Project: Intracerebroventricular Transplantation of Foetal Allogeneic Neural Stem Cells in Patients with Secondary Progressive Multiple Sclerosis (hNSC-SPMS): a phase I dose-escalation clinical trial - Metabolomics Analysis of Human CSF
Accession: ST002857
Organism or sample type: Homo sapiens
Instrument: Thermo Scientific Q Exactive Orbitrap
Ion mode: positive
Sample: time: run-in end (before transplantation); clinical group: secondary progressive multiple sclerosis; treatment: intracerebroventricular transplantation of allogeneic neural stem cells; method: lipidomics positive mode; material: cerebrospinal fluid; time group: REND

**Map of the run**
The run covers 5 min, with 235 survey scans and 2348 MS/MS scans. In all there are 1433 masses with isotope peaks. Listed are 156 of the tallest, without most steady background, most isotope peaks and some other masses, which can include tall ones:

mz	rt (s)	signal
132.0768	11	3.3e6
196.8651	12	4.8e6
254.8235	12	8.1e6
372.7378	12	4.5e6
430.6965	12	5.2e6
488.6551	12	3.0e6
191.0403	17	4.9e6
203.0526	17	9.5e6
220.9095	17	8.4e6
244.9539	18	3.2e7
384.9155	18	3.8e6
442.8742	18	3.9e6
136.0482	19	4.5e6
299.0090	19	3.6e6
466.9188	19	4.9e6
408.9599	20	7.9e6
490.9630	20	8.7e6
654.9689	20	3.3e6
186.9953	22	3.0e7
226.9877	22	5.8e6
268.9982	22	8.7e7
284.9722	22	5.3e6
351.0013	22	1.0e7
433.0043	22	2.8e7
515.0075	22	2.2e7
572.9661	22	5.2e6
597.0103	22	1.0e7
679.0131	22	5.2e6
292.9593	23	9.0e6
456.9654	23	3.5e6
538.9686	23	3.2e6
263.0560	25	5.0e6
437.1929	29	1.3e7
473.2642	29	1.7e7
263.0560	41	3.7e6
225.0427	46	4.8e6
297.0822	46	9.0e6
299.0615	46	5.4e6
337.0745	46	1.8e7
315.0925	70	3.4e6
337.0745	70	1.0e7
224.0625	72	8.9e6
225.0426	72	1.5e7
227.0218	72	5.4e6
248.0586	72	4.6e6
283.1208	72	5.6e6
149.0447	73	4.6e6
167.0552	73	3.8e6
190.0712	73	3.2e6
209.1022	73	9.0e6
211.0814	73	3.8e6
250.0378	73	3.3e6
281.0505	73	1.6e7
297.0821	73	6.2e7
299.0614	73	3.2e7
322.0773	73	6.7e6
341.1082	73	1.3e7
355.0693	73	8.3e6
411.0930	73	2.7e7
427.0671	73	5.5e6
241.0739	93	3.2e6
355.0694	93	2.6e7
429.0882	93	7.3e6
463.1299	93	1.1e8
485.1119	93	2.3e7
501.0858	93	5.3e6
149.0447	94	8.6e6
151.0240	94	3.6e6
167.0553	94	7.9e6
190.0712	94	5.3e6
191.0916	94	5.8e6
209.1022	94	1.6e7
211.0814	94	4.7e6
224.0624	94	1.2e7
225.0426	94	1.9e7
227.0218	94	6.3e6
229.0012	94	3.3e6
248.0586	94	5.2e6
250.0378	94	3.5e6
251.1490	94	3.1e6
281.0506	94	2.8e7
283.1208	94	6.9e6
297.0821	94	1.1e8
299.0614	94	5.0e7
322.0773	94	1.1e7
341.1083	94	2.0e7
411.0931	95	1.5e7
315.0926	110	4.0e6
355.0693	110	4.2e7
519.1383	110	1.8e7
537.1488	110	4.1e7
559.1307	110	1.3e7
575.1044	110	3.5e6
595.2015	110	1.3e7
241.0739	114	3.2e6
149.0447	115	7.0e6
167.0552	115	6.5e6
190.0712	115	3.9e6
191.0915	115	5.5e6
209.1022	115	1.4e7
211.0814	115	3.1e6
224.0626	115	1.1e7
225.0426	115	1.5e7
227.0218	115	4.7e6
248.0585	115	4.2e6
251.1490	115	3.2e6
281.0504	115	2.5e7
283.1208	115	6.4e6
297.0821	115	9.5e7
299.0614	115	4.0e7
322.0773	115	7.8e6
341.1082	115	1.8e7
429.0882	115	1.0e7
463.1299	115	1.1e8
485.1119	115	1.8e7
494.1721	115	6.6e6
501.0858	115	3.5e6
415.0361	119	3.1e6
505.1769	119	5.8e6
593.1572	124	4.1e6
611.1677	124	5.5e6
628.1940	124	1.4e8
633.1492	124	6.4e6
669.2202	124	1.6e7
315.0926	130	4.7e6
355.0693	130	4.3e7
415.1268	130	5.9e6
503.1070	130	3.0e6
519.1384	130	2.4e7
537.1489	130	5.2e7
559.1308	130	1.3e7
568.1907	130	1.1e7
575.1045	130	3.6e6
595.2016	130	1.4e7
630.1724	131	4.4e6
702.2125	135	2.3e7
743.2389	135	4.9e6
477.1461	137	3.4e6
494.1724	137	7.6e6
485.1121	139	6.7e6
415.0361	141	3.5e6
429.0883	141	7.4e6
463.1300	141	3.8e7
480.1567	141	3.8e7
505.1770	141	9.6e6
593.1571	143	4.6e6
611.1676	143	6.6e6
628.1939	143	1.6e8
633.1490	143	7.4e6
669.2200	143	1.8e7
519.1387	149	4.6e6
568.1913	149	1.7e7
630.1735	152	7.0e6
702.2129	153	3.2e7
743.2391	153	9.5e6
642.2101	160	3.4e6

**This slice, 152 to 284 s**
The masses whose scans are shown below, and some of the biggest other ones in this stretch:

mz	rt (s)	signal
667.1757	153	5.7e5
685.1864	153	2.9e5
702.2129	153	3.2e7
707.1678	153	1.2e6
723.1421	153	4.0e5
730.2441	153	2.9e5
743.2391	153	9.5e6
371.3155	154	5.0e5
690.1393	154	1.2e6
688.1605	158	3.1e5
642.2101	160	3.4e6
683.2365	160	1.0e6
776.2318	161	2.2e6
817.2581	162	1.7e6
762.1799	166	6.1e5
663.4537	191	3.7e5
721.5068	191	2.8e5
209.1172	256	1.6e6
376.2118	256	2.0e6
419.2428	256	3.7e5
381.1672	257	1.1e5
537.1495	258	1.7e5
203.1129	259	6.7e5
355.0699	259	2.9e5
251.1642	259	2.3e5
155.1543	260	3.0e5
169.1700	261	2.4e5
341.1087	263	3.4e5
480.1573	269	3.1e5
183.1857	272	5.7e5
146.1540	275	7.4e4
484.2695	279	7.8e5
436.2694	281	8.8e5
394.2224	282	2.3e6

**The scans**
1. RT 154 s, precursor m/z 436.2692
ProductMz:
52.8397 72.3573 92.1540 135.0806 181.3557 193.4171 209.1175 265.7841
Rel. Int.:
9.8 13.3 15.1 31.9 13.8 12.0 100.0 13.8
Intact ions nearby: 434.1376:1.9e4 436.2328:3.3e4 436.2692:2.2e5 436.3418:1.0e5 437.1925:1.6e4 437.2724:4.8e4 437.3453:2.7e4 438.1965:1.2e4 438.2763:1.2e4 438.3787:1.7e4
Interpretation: Likely CC(C)OCC(O)COc1ccc(C(C)(C)c2ccc(OCC(O)CO)cc2)cc1 (C24H34O6, [M+NH4]+). (p = 0.73). Class: Benzene and substituted derivatives. This scan alone may not settle the call.
Fragment ions: 209.1175 C12H17O3+ | 135.0806 C9H11O+
Possible structures for C24H34O6 [M+NH4]+ (probability): CC(C)OCC(O)COc1ccc(C(C)(C)c2ccc(OCC(O)CO)cc2)cc1 0.73 | none of these 0.27

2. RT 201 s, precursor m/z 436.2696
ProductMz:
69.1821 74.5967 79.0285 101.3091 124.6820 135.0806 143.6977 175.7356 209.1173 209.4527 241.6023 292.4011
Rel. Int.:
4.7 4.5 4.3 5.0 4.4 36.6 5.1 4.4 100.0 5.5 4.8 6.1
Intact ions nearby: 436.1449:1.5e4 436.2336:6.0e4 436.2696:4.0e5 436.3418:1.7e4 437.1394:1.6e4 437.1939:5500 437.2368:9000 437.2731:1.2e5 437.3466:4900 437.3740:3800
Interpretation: Tentative composition C24H38NO6+. (p = 0.54).
Fragment ions: 209.1173 C12H17O3+ | 135.0806 C9H11O+

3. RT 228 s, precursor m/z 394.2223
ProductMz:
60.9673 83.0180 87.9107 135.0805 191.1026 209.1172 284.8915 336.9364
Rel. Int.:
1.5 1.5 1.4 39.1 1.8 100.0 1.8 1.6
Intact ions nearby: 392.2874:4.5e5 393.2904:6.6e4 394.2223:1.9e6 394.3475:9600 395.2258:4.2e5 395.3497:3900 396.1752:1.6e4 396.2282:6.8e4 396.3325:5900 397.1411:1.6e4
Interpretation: Likely Bisphenol A bis(2,3-dihydroxypropyl) ether, CC(C)(c1ccc(OCC(O)CO)cc1)c1ccc(OCC(O)CO)cc1 (C21H28O6, [M+NH4]+). (p = 0.84). Class: Benzene and substituted derivatives.
Fragment ions: 209.1172 C12H17O3+ from *C(C)(C)c1ccc(OCC(O)CO)cc1 | 135.0805 C9H11O+
Possible structures for C21H28O6 [M+NH4]+ (probability): Bisphenol A bis(2,3-dihydroxypropyl) ether, CC(C)(c1ccc(OCC(O)CO)cc1)c1ccc(OCC(O)CO)cc1 0.84 | none of these 0.16

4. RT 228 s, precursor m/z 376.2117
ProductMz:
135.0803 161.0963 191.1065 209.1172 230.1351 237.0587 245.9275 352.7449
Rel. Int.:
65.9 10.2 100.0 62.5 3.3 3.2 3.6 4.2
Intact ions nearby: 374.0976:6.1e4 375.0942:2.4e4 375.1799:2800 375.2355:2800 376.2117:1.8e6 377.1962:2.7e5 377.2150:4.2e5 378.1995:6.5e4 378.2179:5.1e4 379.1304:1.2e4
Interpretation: Likely Bisphenol A (2,3-dihydroxypropyl) glycidyl ether, CC(C)(c1ccc(OCC(O)CO)cc1)c1ccc(OCC2CO2)cc1 (C21H26O5, [M+NH4]+). (p = 0.88). Class: Benzene and substituted derivatives.
Fragment ions: 209.1172 C12H17O3+ from *C(C)(C)c1ccc(OCC(O)CO)cc1 | 191.1065 C12H15O2+ from *C(C)(C)c1ccc(OCC2CO2)cc1 | 161.0963 C11H13O+ | 135.0803 C9H11O+
Possible structures for C21H26O5 [M+NH4]+ (probability): Bisphenol A (2,3-dihydroxypropyl) glycidyl ether, CC(C)(c1ccc(OCC(O)CO)cc1)c1ccc(OCC2CO2)cc1 0.88 | none of these 0.12

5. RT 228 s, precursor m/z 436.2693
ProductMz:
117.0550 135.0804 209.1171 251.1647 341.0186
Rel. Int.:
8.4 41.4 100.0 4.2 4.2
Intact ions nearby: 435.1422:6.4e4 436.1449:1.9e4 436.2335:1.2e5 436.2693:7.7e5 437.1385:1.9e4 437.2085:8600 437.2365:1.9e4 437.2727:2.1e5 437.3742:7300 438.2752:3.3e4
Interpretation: Likely CC(C)OCC(O)COc1ccc(C(C)(C)c2ccc(OCC(O)CO)cc2)cc1 (C24H34O6, [M+NH4]+). (p = 0.78). Class: Benzene and substituted derivatives.
Fragment ions: 251.1647 C15H23O3+ from *C(C)(C)c1ccc(OCC(O)COC(C)C)cc1 | 209.1171 C12H17O3+ | 135.0804 C9H11O+ | 117.0550 C5H9O3+
Possible structures for C24H34O6 [M+NH4]+ (probability): CC(C)OCC(O)COc1ccc(C(C)(C)c2ccc(OCC(O)CO)cc2)cc1 0.78 | none of these 0.22

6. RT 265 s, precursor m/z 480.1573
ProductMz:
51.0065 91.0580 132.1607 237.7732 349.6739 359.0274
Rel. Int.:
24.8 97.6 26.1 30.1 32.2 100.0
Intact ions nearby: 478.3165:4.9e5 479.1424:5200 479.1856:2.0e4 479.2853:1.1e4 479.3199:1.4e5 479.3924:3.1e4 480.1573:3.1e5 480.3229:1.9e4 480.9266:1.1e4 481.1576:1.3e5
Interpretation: Likely siloxane background ion. This scan alone may not settle the call. (p = 0.93)

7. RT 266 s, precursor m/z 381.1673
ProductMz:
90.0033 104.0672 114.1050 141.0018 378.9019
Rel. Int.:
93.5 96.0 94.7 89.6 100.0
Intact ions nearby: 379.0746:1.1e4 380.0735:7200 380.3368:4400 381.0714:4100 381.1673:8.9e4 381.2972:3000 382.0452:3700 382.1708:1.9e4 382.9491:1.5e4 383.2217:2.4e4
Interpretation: Ion formula C21H26NaO5+; adduct and structure open. Another ion of the same compound would help confirm this. Some main peaks are unassigned, so the spectrum may be mixed.

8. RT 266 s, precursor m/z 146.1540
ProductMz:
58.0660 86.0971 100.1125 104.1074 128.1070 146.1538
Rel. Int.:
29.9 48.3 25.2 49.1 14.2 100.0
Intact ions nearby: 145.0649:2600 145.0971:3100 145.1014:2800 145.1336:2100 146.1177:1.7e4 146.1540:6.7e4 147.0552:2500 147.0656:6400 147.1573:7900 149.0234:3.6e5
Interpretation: C8H20NO+; most likely C8H19NO as [M+H]+. No structure assigned. (p = 0.90). Class: Organonitrogen compounds.
Fragment ions: 146.1538 C8H20NO+ precursor | 104.1074 C5H14NO+ loss of C3H6 | 100.1125 C6H14N+ loss of C2H6O | 86.0971 C5H12N+ loss of C3H8O | 58.0660 C3H8N+ loss of C5H12O
Possible structures for C8H19NO [M+H]+ (probability): N-ethyl-N-propylpropan-1-amine oxide, CCC[N+]([O-])(CC)CCC 0.31 | CCCC[N+](C)([O-])CCC (in silico) 0.06 | none of these 0.63

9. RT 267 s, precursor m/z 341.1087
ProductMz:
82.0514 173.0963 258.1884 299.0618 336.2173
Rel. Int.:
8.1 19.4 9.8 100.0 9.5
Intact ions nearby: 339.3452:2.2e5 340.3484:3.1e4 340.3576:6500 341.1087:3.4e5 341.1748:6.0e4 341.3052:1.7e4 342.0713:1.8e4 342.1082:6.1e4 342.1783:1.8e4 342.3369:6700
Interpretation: Likely siloxane background ion. (p = 0.95)

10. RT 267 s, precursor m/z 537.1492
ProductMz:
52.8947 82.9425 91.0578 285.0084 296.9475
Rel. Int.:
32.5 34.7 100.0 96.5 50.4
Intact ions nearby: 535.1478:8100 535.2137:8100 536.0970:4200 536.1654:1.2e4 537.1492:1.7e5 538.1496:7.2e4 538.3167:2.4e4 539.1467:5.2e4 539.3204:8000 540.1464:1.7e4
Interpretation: Likely siloxane background ion. This scan alone may not settle the call. (p = 0.93)

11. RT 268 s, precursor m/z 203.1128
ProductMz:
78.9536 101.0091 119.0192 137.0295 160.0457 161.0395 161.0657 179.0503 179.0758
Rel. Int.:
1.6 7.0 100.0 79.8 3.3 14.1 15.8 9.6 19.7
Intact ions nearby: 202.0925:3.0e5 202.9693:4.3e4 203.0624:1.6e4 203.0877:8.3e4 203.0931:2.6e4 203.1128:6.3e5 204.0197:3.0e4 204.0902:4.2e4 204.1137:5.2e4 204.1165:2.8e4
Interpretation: Reads as magnesium adduct ion (MgC8H19O4+). (p = 0.80)

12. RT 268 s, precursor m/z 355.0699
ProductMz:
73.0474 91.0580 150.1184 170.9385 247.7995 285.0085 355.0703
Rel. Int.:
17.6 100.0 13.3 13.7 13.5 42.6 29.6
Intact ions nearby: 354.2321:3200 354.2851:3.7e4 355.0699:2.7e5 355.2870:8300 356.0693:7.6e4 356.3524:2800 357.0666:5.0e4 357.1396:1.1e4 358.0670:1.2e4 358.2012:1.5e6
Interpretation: Likely siloxane background ion. (p = 0.95)

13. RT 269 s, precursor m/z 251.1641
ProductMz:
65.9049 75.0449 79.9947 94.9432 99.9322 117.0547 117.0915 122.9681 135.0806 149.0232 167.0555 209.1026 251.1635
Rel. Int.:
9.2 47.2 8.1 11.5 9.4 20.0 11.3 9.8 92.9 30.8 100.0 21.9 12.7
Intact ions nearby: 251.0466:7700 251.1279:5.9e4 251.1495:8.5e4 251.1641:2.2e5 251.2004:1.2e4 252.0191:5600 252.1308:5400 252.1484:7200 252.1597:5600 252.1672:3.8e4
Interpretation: Tentative composition C15H23O3+. (p = 0.76).
Fragment ions: 251.1635 C15H23O3+ precursor | 135.0806 C9H11O+ loss of C6H12O2 | 117.0915 C6H13O2+ loss of C9H10O | 117.0547 C5H9O3+ loss of C10H14 | 75.0449 C3H7O2+ loss of C12H16O

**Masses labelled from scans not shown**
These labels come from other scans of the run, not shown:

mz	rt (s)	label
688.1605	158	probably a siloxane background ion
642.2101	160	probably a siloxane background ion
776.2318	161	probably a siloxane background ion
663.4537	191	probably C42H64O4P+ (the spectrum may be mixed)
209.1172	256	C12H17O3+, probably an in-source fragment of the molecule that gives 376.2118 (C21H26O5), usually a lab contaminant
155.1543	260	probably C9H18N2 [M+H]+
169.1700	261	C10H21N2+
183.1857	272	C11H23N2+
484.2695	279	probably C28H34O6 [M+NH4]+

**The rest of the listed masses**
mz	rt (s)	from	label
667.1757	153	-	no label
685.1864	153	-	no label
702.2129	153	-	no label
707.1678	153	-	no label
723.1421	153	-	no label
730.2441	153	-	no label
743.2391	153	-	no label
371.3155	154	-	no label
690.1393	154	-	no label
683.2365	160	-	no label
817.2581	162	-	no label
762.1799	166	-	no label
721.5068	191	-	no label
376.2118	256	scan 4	likely Bisphenol A (2,3-dihydroxypropyl) glycidyl ether, C21H26O5 [M+NH4]+, usually a lab contaminant
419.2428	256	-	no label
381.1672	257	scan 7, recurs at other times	probably C21H26NaO5+ (the spectrum may be mixed) (perhaps background, or a peak's tail)
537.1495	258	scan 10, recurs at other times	probably a siloxane background ion (perhaps background, or a peak's tail)
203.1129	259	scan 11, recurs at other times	probably a magnesium adduct ion (perhaps background, or a peak's tail)
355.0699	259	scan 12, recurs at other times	probably a siloxane background ion (perhaps background, or a peak's tail)
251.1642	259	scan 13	tentatively C15H23O3+
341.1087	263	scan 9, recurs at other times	probably a siloxane background ion (perhaps background, or a peak's tail)
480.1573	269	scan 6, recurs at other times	probably a siloxane background ion (perhaps background, or a peak's tail)
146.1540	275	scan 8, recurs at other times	probably C8H19NO [M+H]+ (perhaps background, or a peak's tail)
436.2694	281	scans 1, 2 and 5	likely CC(C)OCC(O)COc1ccc(C(C)(C)c2ccc(OCC(O)CO)cc2)cc1, C24H34O6 [M+NH4]+, usually a lab contaminant
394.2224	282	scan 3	likely Bisphenol A bis(2,3-dihydroxypropyl) ether, C21H28O6 [M+NH4]+, usually a lab contaminant

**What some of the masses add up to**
- At 256 s, 2 masses probably come from one molecule, likely Bisphenol A (2,3-dihydroxypropyl) glycidyl ether (C21H26O5), usually a lab contaminant: 376.2118 [M+NH4]+ and 209.1172 fragment.